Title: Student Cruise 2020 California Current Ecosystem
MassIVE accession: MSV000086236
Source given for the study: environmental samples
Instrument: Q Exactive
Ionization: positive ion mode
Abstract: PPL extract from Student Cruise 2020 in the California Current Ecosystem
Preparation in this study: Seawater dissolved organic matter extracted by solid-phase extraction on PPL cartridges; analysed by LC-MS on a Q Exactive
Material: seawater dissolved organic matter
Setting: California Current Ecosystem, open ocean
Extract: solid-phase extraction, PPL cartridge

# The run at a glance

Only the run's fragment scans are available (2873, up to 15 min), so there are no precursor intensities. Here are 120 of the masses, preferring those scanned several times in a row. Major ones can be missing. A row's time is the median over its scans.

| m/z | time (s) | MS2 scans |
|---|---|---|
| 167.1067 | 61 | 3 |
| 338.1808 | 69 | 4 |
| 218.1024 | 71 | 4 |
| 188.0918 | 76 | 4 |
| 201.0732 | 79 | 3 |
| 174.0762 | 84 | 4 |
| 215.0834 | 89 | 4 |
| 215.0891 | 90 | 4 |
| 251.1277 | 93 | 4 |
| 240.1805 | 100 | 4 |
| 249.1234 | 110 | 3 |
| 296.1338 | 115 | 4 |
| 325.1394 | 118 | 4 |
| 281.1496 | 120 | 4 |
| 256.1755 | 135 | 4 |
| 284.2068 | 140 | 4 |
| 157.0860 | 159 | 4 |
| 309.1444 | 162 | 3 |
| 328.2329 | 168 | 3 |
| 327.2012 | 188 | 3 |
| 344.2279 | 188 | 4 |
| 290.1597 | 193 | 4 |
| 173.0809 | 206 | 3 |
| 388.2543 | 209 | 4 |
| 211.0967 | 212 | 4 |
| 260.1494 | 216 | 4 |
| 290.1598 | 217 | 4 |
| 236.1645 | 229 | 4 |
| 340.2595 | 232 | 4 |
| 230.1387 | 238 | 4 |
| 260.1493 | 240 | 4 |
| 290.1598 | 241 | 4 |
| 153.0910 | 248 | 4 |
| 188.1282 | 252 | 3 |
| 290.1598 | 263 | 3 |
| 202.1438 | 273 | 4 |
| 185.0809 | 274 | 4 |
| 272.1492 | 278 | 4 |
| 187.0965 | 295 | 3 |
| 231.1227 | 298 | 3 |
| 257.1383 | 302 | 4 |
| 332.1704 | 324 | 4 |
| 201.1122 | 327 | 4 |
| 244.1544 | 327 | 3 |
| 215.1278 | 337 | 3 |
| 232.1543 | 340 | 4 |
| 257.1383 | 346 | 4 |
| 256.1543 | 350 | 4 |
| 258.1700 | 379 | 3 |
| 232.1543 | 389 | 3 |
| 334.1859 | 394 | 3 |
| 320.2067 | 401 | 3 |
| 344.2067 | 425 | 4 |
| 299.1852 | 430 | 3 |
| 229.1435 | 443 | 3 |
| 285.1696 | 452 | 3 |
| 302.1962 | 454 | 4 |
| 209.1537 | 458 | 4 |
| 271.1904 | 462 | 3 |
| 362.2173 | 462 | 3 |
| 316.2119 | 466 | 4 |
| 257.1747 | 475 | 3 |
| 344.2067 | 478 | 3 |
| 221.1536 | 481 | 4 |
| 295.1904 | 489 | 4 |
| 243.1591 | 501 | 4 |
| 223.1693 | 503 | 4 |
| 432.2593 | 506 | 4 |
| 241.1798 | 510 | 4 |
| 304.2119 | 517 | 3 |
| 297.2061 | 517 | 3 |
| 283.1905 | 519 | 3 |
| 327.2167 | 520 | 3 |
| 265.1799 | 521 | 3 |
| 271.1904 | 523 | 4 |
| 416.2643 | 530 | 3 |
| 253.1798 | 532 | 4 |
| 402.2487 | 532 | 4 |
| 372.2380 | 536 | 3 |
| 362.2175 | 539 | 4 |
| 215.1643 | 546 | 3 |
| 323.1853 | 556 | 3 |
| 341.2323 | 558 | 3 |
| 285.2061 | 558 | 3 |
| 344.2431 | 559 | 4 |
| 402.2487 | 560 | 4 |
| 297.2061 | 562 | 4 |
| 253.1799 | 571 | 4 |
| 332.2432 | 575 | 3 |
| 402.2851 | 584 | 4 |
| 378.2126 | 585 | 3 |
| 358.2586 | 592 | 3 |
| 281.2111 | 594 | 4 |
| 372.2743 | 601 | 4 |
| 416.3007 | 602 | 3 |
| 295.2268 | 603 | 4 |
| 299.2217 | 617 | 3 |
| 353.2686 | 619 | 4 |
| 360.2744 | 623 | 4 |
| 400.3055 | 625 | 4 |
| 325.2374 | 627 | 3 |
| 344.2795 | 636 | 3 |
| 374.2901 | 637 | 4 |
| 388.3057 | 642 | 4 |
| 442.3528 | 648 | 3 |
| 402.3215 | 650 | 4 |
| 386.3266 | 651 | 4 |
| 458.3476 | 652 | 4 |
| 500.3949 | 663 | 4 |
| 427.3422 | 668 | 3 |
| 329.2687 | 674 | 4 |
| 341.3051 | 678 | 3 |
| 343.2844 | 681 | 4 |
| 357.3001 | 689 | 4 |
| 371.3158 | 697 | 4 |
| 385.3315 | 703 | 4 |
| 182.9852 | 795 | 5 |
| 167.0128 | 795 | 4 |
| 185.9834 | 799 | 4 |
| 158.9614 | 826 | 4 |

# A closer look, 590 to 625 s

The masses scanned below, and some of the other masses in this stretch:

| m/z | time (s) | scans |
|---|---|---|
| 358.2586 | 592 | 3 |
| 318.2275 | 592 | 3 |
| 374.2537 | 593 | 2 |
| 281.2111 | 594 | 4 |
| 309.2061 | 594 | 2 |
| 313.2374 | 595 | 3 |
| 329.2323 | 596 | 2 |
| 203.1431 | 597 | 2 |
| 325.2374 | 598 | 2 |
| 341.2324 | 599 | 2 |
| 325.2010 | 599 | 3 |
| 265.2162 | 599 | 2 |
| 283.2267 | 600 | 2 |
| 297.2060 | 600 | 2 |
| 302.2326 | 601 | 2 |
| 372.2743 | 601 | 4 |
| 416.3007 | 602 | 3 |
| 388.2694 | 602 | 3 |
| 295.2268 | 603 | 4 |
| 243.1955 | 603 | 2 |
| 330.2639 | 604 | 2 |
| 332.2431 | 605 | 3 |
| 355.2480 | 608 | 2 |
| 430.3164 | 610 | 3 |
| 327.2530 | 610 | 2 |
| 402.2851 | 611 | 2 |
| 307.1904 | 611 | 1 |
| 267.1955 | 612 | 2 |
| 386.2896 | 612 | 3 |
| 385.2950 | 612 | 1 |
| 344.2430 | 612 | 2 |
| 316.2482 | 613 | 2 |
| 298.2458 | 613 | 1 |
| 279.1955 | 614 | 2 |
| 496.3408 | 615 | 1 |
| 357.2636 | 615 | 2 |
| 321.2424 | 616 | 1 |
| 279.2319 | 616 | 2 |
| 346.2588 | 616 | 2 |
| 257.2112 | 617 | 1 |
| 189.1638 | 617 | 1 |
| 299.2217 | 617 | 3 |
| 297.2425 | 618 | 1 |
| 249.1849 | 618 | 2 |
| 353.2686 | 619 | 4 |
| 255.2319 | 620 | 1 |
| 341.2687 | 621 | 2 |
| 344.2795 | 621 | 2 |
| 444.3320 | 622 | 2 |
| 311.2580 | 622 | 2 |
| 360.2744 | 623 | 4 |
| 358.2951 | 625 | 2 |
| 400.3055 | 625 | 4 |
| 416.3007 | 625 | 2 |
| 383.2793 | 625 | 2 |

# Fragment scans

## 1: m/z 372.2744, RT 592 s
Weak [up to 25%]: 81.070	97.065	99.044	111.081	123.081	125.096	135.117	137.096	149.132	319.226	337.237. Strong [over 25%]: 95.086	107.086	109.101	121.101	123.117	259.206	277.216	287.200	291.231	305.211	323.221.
Likely formula C20H34O5 ([M+NH4]+, ion C20H38NO5+). Confidence 0.97.
Assigned peaks: 81.070 C6H9+ | 95.086 C7H11+ | 97.065 C6H9O+ | 99.044 C5H7O2+ | 107.086 C8H11+ | 109.101 C8H13+ | 111.081 C7H11O+ | 149.132 C11H17+ | 259.206 C18H27O+

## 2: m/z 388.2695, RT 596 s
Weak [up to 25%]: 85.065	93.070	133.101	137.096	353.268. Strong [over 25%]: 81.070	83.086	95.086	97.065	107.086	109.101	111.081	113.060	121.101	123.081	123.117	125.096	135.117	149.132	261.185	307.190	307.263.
Likely formula C20H34O6 ([M+NH4]+, ion C20H38NO6+). Confidence 0.89.
Assigned peaks: 81.070 C6H9+ | 83.086 C6H11+ | 85.065 C5H9O+ | 93.070 C7H9+ | 95.086 C7H11+ | 97.065 C6H9O+ | 107.086 C8H11+ | 109.101 C8H13+ | 111.081 C7H11O+ | 113.060 C6H9O2+ | 149.132 C11H17+ | 261.185 C17H25O2+

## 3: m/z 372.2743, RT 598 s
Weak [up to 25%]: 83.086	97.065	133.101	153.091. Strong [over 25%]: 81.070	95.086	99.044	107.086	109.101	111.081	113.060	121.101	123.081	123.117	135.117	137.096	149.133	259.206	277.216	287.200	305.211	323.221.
Likely formula C20H34O5 ([M+NH4]+, ion C20H38NO5+). Confidence 0.97.
Assigned peaks: 81.070 C6H9+ | 83.086 C6H11+ | 95.086 C7H11+ | 97.065 C6H9O+ | 99.044 C5H7O2+ | 107.086 C8H11+ | 109.101 C8H13+ | 111.081 C7H11O+ | 113.060 C6H9O2+ | 149.133 C11H17+ | 153.091 C9H13O2+ | 259.206 C18H27O+

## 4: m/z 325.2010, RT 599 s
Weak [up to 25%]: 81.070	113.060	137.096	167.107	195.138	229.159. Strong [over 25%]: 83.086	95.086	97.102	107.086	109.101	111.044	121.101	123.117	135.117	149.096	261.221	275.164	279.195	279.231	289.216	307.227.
Likely formula C18H28O5 ([M+H]+, ion C18H29O5+). Confidence 0.74.
Assigned peaks: 81.070 C6H9+ | 83.086 C6H11+ | 95.086 C7H11+ | 97.102 C7H13+ | 107.086 C8H11+ | 109.101 C8H13+ | 111.044 C6H7O2+ | 113.060 C6H9O2+ | 149.096 C10H13O+ (C8H16O4 lost) | 167.107 C10H15O2+ (C8H14O3 lost) | 195.138 C12H19O2+ (C6H10O3 lost) | 229.159 C16H21O+ | 275.164 C17H23O3+

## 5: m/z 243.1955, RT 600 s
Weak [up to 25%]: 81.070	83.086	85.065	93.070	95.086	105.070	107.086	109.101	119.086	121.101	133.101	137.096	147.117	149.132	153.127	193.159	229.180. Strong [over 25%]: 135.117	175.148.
Likely formula C14H26O3 ([M+H]+, ion C14H27O3+). Confidence 0.87.
Assigned peaks: 81.070 C6H9+ (C8H18O3 lost) | 85.065 C5H9O+ (C9H18O2 lost) | 93.070 C7H9+ | 95.086 C7H11+ (C7H16O3 lost) | 105.070 C8H9+ | 107.086 C8H11+ | 109.101 C8H13+ (C6H14O3 lost) | 119.086 C9H11+ | 149.132 C11H17+ | 153.127 C10H17O+ (C4H10O2 lost) | 175.148 C13H19+ | 193.159 C13H21O+

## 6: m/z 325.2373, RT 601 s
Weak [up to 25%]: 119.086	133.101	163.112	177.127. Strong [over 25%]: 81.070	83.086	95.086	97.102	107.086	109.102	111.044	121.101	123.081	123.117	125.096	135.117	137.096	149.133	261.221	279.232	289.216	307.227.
The ion is C19H33O4+. Confidence 1.00.
Assigned peaks: 81.070 C6H9+ | 83.086 C6H11+ | 95.086 C7H11+ | 97.102 C7H13+ | 107.086 C8H11+ | 109.102 C8H13+ | 111.044 C6H7O2+ | 119.086 C9H11+ | 149.133 C11H17+ (C8H16O4 lost) | 163.112 C11H15O+ (C8H18O3 lost) | 177.127 C12H17O+ (C7H16O3 lost) | 261.221 C18H29O+ (CH2O2 + H2O lost)

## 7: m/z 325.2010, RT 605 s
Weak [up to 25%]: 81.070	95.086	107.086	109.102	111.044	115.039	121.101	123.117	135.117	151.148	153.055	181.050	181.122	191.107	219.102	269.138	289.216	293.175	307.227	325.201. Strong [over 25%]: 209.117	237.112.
Likely formula C18H28O5 ([M+H]+, ion C18H29O5+). Confidence 0.81.
Assigned peaks: 81.070 C6H9+ | 95.086 C7H11+ | 107.086 C8H11+ | 109.102 C8H13+ | 111.044 C6H7O2+ | 153.055 C8H9O3+ (C10H20O2 lost) | 181.050 C9H9O4+ (C9H20O lost) | 181.122 C11H17O2+ (C7H12O3 lost) | 191.107 C12H15O2+ (C6H14O3 lost) | 209.117 C12H17O3+ (C6H12O2 lost) | 237.112 C13H17O4+ (C5H12O lost) | 269.138 C14H21O5+ (C4H8 lost) | 293.175 C17H25O4+ (CH4O lost) | 325.201 C18H29O5+ (precursor)

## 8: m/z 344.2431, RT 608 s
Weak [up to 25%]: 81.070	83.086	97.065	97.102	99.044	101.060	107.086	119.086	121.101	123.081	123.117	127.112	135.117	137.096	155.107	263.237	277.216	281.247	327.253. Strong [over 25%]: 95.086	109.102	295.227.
The ion is C18H34NO5+. Confidence 0.99.
Assigned peaks: 81.070 C6H9+ | 83.086 C6H11+ | 95.086 C7H11+ | 97.065 C6H9O+ | 97.102 C7H13+ | 99.044 C5H7O2+ | 101.060 C5H9O2+ | 107.086 C8H11+ | 109.102 C8H13+ | 119.086 C9H11+ | 127.112 C8H15O+ | 155.107 C9H15O2+ (C9H19NO3 lost)

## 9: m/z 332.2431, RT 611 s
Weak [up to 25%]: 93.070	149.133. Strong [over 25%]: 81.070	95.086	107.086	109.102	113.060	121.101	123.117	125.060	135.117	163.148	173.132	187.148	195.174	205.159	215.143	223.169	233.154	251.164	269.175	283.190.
Likely formula C17H30O5 ([M+NH4]+, ion C17H34NO5+). Confidence 0.96.
Assigned peaks: 81.070 C6H9+ | 93.070 C7H9+ | 95.086 C7H11+ | 107.086 C8H11+ | 109.102 C8H13+ | 113.060 C6H9O2+ | 125.060 C7H9O2+ | 149.133 C11H17+ | 163.148 C12H19+ | 173.132 C13H17+ | 187.148 C14H19+ | 195.174 C13H23O+ (C4H11NO4 lost) | 205.159 C14H21O+ | 215.143 C15H19O+ | 223.169 C14H23O2+ | 233.154 C15H21O2+ | 251.164 C15H23O3+ | 269.175 C15H25O4+ | 283.190 C16H27O4+

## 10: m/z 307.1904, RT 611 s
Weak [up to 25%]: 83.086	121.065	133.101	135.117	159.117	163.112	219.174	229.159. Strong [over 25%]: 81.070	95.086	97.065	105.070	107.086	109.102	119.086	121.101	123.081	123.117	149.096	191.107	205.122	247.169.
The ion is C18H27O4+. Confidence 1.00.
Assigned peaks: 81.070 C6H9+ | 83.086 C6H11+ | 95.086 C7H11+ | 97.065 C6H9O+ | 105.070 C8H9+ | 107.086 C8H11+ | 109.102 C8H13+ (C10H14O4 lost) | 119.086 C9H11+ (C9H16O4 lost) | 121.065 C8H9O+ (C10H18O3 lost) | 149.096 C10H13O+ (C8H14O3 lost) | 159.117 C12H15+ (C6H12O4 lost) | 163.112 C11H15O+ (C7H12O3 lost) | 191.107 C12H15O2+ (C6H12O2 lost) | 205.122 C13H17O2+ (C5H10O2 lost) | 219.174 C15H23O+ (C3H4O3 lost) | 229.159 C16H21O+ (C2H6O3 lost) | 247.169 C16H23O2+ (C2H4O2 lost)

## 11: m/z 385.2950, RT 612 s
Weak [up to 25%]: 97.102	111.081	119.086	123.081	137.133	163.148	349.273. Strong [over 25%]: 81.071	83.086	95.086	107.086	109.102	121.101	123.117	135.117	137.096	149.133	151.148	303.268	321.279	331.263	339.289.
Likely formula C22H40O5 ([M+H]+, ion C22H41O5+). Confidence 0.85.
Assigned peaks: 81.071 C6H9+ | 83.086 C6H11+ | 95.086 C7H11+ | 97.102 C7H13+ | 107.086 C8H11+ | 109.102 C8H13+ | 111.081 C7H11O+ | 119.086 C9H11+ | 137.133 C10H17+ | 149.133 C11H17+ | 151.148 C11H19+ | 163.148 C12H19+ | 339.289 C21H39O3+ (CH2O2 lost)

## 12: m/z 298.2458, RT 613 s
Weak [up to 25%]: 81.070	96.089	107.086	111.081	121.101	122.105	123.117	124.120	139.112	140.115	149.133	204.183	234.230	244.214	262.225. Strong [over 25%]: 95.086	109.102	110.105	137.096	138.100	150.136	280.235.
Tentative composition C18H33O3+. What was isolated is the M+1 isotope of that ion.

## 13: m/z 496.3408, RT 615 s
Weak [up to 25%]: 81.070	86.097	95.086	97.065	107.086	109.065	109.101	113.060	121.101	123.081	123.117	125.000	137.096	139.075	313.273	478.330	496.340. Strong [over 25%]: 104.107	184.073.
Fragments are those of a lysophosphatidylcholine. Mass fits LPC 16:0, C24H50NO7P, as [M+H]+.
Assigned peaks: 86.097 C5H12N+ | 95.086 C7H11+ | 104.107 C5H14NO+ | 109.101 C8H13+ | 125.000 C2H6O4P+ | 184.073 C5H15NO4P+ | 478.330 C24H49NO6P+ (H2O lost) | 496.340 C24H51NO7P+ (precursor)

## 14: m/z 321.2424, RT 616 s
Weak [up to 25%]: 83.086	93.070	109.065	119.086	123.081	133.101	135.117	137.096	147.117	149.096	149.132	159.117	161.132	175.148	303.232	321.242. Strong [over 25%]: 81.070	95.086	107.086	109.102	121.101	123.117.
The ion is C20H33O3+. Confidence 1.00.
Assigned peaks: 81.070 C6H9+ | 83.086 C6H11+ | 93.070 C7H9+ | 95.086 C7H11+ | 107.086 C8H11+ | 109.065 C7H9O+ | 109.102 C8H13+ | 119.086 C9H11+ | 147.117 C11H15+ (C9H18O3 lost) | 149.096 C10H13O+ (C10H20O2 lost) | 149.132 C11H17+ (C9H16O3 lost) | 159.117 C12H15+ (C8H18O3 lost) | 161.132 C12H17+ (C8H16O3 lost) | 175.148 C13H19+ (C7H14O3 lost) | 303.232 C20H31O2+ (H2O lost) | 321.242 C20H33O3+ (precursor)

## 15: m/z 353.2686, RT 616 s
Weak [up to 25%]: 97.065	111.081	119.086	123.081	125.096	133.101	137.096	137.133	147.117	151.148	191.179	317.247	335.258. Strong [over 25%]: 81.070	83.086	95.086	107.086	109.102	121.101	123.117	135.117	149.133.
The ion is C21H37O4+. Confidence 1.00.
Assigned peaks: 81.070 C6H9+ | 83.086 C6H11+ | 95.086 C7H11+ | 97.065 C6H9O+ | 107.086 C8H11+ | 109.102 C8H13+ | 111.081 C7H11O+ | 119.086 C9H11+ | 137.133 C10H17+ | 147.117 C11H15+ | 149.133 C11H17+ | 151.148 C11H19+ | 191.179 C14H23+ (C7H14O4 lost)

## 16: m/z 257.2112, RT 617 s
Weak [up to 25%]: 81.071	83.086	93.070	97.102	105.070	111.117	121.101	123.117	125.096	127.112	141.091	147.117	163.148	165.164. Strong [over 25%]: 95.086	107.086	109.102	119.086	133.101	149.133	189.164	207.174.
Likely formula C15H28O3 ([M+H]+, ion C15H29O3+). Confidence 0.82.
Assigned peaks: 81.071 C6H9+ (C9H20O3 lost) | 83.086 C6H11+ (C9H18O3 lost) | 93.070 C7H9+ | 95.086 C7H11+ (C8H18O3 lost) | 97.102 C7H13+ (C8H16O3 lost) | 105.070 C8H9+ | 107.086 C8H11+ | 109.102 C8H13+ (C7H16O3 lost) | 111.117 C8H15+ (C7H14O3 lost) | 119.086 C9H11+ | 127.112 C8H15O+ (C7H14O2 lost) | 141.091 C8H13O2+ (C7H16O lost) | 163.148 C12H19+ | 165.164 C12H21+ (C3H8O3 lost) | 189.164 C14H21+ | 207.174 C14H23O+

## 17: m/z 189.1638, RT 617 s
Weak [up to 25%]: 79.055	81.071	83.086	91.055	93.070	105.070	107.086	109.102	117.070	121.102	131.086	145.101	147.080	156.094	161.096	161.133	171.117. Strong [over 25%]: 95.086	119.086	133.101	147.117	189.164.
The ion is C14H21+. Confidence 1.00.
Assigned peaks: 79.055 C6H7+ (C8H14 lost) | 81.071 C6H9+ (C8H12 lost) | 83.086 C6H11+ (C8H10 lost) | 91.055 C7H7+ (C7H14 lost) | 93.070 C7H9+ (C7H12 lost) | 95.086 C7H11+ (C7H10 lost) | 105.070 C8H9+ (C6H12 lost) | 107.086 C8H11+ (C6H10 lost) | 109.102 C8H13+ (C6H8 lost) | 119.086 C9H11+ (C5H10 lost) | 145.101 C11H13+ (C3H8 lost) | 147.117 C11H15+ (C3H6 lost) | 161.133 C12H17+ (C2H4 lost) | 189.164 C14H21+ (precursor)

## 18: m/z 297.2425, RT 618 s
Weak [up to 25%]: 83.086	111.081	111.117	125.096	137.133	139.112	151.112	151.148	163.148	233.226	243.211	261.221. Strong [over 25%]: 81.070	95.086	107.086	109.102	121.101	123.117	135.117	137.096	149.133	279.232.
The ion is C18H33O3+. Confidence 1.00.
Assigned peaks: 81.070 C6H9+ | 83.086 C6H11+ | 95.086 C7H11+ | 107.086 C8H11+ (C10H22O3 lost) | 109.102 C8H13+ (C10H20O3 lost) | 111.081 C7H11O+ (C11H22O2 lost) | 111.117 C8H15+ (C10H18O3 lost) | 137.133 C10H17+ (C8H16O3 lost) | 139.112 C9H15O+ (C9H18O2 lost) | 149.133 C11H17+ (C7H16O3 lost) | 151.112 C10H15O+ (C8H18O2 lost) | 151.148 C11H19+ (C7H14O3 lost) | 163.148 C12H19+ (C6H14O3 lost) | 233.226 C17H29+ (CH2O2 + H2O lost) | 243.211 C18H27+ (3 H2O lost) | 261.221 C18H29O+ (2 H2O lost) | 279.232 C18H31O2+ (H2O lost)

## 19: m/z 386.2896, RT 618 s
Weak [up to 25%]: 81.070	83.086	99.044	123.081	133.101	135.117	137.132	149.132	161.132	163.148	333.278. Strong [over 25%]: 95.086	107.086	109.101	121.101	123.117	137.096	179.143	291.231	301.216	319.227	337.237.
Likely formula C21H36O5 ([M+NH4]+, ion C21H40NO5+). Confidence 0.95.
Assigned peaks: 81.070 C6H9+ | 83.086 C6H11+ | 95.086 C7H11+ | 99.044 C5H7O2+ | 107.086 C8H11+ | 109.101 C8H13+ | 137.132 C10H17+ | 149.132 C11H17+ | 161.132 C12H17+ | 163.148 C12H19+ | 179.143 C12H19O+

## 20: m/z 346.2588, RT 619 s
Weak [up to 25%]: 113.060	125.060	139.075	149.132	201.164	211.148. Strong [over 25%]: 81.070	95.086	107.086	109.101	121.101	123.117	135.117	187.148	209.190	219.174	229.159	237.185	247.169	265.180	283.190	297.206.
Likely formula C18H32O5 ([M+NH4]+, ion C18H36NO5+). Confidence 0.94.
Assigned peaks: 81.070 C6H9+ | 95.086 C7H11+ | 107.086 C8H11+ | 109.101 C8H13+ | 113.060 C6H9O2+ | 125.060 C7H9O2+ | 139.075 C8H11O2+ | 149.132 C11H17+ | 187.148 C14H19+ | 201.164 C15H21+ | 209.190 C14H25O+ (C4H11NO4 lost) | 219.174 C15H23O+ | 229.159 C16H21O+ | 237.185 C15H25O2+ | 247.169 C16H23O2+

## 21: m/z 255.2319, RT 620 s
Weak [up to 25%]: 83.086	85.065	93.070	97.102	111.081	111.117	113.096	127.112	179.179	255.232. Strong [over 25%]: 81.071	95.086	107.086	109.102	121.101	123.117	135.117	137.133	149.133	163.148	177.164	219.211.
The ion is C16H31O2+. Confidence 1.00.
Assigned peaks: 81.071 C6H9+ (C10H22O2 lost) | 83.086 C6H11+ (C10H20O2 lost) | 85.065 C5H9O+ (C11H22O lost) | 93.070 C7H9+ | 95.086 C7H11+ (C9H20O2 lost) | 97.102 C7H13+ (C9H18O2 lost) | 107.086 C8H11+ | 109.102 C8H13+ (C8H18O2 lost) | 111.081 C7H11O+ (C9H20O lost) | 111.117 C8H15+ (C8H16O2 lost) | 113.096 C7H13O+ (C9H18O lost) | 127.112 C8H15O+ (C8H16O lost) | 137.133 C10H17+ (C6H14O2 lost) | 177.164 C13H21+ | 179.179 C13H23+ (C3H8O2 lost) | 219.211 C16H27+ (2 H2O lost) | 255.232 C16H31O2+ (precursor)

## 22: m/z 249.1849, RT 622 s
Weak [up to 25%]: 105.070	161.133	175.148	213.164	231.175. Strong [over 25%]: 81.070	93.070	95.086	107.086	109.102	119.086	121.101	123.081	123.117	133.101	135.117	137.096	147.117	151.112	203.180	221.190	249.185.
The ion is C16H25O2+. Confidence 1.00.
Assigned peaks: 81.070 C6H9+ (C10H16O2 lost) | 93.070 C7H9+ (C9H16O2 lost) | 95.086 C7H11+ (C9H14O2 lost) | 105.070 C8H9+ (C8H16O2 lost) | 107.086 C8H11+ (C8H14O2 lost) | 109.102 C8H13+ (C8H12O2 lost) | 119.086 C9H11+ (C7H14O2 lost) | 147.117 C11H15+ (C5H10O2 lost) | 151.112 C10H15O+ (C6H10O lost) | 161.133 C12H17+ (C4H8O2 lost) | 175.148 C13H19+ (C3H6O2 lost) | 203.180 C15H23+ (CH2O2 lost) | 213.164 C16H21+ (2 H2O lost) | 221.190 C15H25O+ (CO lost) | 231.175 C16H23O+ (H2O lost) | 249.185 C16H25O2+ (precursor)

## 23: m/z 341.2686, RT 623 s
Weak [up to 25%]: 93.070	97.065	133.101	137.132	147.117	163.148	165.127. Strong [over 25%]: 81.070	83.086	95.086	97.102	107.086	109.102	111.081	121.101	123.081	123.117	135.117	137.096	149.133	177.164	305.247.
The ion is C20H37O4+. Confidence 1.00.
Assigned peaks: 81.070 C6H9+ | 83.086 C6H11+ | 93.070 C7H9+ | 95.086 C7H11+ | 97.065 C6H9O+ | 97.102 C7H13+ | 107.086 C8H11+ | 109.102 C8H13+ | 111.081 C7H11O+ | 137.132 C10H17+ | 147.117 C11H15+ | 149.133 C11H17+ (C9H20O4 lost) | 163.148 C12H19+ (C8H18O4 lost) | 165.127 C11H17O+ (C9H20O3 lost) | 177.164 C13H21+ (C7H16O4 lost)

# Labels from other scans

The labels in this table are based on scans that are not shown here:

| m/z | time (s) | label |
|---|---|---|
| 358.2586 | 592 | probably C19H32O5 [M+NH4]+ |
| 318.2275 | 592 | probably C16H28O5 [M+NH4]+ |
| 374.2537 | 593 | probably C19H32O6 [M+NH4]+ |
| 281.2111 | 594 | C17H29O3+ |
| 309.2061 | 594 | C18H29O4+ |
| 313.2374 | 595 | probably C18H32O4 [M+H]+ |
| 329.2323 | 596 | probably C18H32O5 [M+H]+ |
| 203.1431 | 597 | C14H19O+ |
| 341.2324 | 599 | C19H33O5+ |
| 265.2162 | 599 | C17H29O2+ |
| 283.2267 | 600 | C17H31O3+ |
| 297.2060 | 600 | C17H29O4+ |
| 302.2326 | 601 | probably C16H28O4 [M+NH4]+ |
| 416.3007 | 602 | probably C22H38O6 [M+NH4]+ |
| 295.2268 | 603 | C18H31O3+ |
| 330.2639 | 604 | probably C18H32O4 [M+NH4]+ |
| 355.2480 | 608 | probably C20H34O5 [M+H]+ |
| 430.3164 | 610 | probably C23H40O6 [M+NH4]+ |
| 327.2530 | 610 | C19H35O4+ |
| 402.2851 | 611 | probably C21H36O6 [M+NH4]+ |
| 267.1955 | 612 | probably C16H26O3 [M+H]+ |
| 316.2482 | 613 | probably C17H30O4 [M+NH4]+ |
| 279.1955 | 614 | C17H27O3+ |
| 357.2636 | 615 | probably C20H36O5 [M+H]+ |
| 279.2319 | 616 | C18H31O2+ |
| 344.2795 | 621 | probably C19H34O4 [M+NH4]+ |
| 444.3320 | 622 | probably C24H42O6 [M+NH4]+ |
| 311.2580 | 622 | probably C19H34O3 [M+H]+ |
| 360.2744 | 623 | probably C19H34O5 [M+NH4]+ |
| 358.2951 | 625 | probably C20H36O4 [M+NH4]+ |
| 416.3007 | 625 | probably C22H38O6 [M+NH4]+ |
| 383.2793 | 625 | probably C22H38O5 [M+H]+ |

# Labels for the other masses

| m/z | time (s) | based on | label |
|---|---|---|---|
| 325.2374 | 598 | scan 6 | C19H33O4+ |
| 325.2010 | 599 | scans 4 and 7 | probably C18H28O5 [M+H]+ |
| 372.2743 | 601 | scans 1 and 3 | probably C20H34O5 [M+NH4]+ |
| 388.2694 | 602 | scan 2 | probably C20H34O6 [M+NH4]+ |
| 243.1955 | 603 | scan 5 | probably C14H26O3 [M+H]+ |
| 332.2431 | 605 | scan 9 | probably C17H30O5 [M+NH4]+ |
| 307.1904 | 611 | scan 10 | C18H27O4+ |
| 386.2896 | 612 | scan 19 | probably C21H36O5 [M+NH4]+ |
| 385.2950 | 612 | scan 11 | probably C22H40O5 [M+H]+ |
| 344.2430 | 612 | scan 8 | C18H34NO5+ |
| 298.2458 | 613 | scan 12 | perhaps an isotope peak of C18H33O3+ |
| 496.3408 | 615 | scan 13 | LPC 16:0, C24H50NO7P [M+H]+ |
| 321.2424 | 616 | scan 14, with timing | probably [M+H-2H2O]+ of the molecule that gives 357.2636 (C20H36O5) |
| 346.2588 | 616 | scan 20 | probably C18H32O5 [M+NH4]+ |
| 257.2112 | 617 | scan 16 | probably C15H28O3 [M+H]+ |
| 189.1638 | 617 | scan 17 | C14H21+ |
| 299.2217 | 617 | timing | probably [M+H]+ of the molecule that gives 316.2482 (C17H30O4) |
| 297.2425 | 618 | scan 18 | C18H33O3+ |
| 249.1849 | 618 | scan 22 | C16H25O2+ |
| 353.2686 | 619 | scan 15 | C21H37O4+ |
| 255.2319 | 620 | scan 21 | C16H31O2+ |
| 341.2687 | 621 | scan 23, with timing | probably [M+H]+ of the molecule that gives 358.2951 (C20H36O4) |
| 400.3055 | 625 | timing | probably [M+NH4]+ of the molecule that gives 383.2793 (C22H38O5) |

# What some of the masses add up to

- At 613 s, 2 masses probably come from one molecule, C17H30O4: 316.2482 [M+NH4]+ and 299.2217 [M+H]+.
- At 615 s, 2 masses probably come from one molecule, C20H36O5: 357.2636 [M+H]+ and 321.2424 [M+H-2H2O]+.
- At 625 s, 2 masses probably come from one molecule, C20H36O4: 358.2951 [M+NH4]+ and 341.2687 [M+H]+.
- At 625 s, 2 masses probably come from one molecule, C22H38O5: 383.2793 [M+H]+ and 400.3055 [M+NH4]+.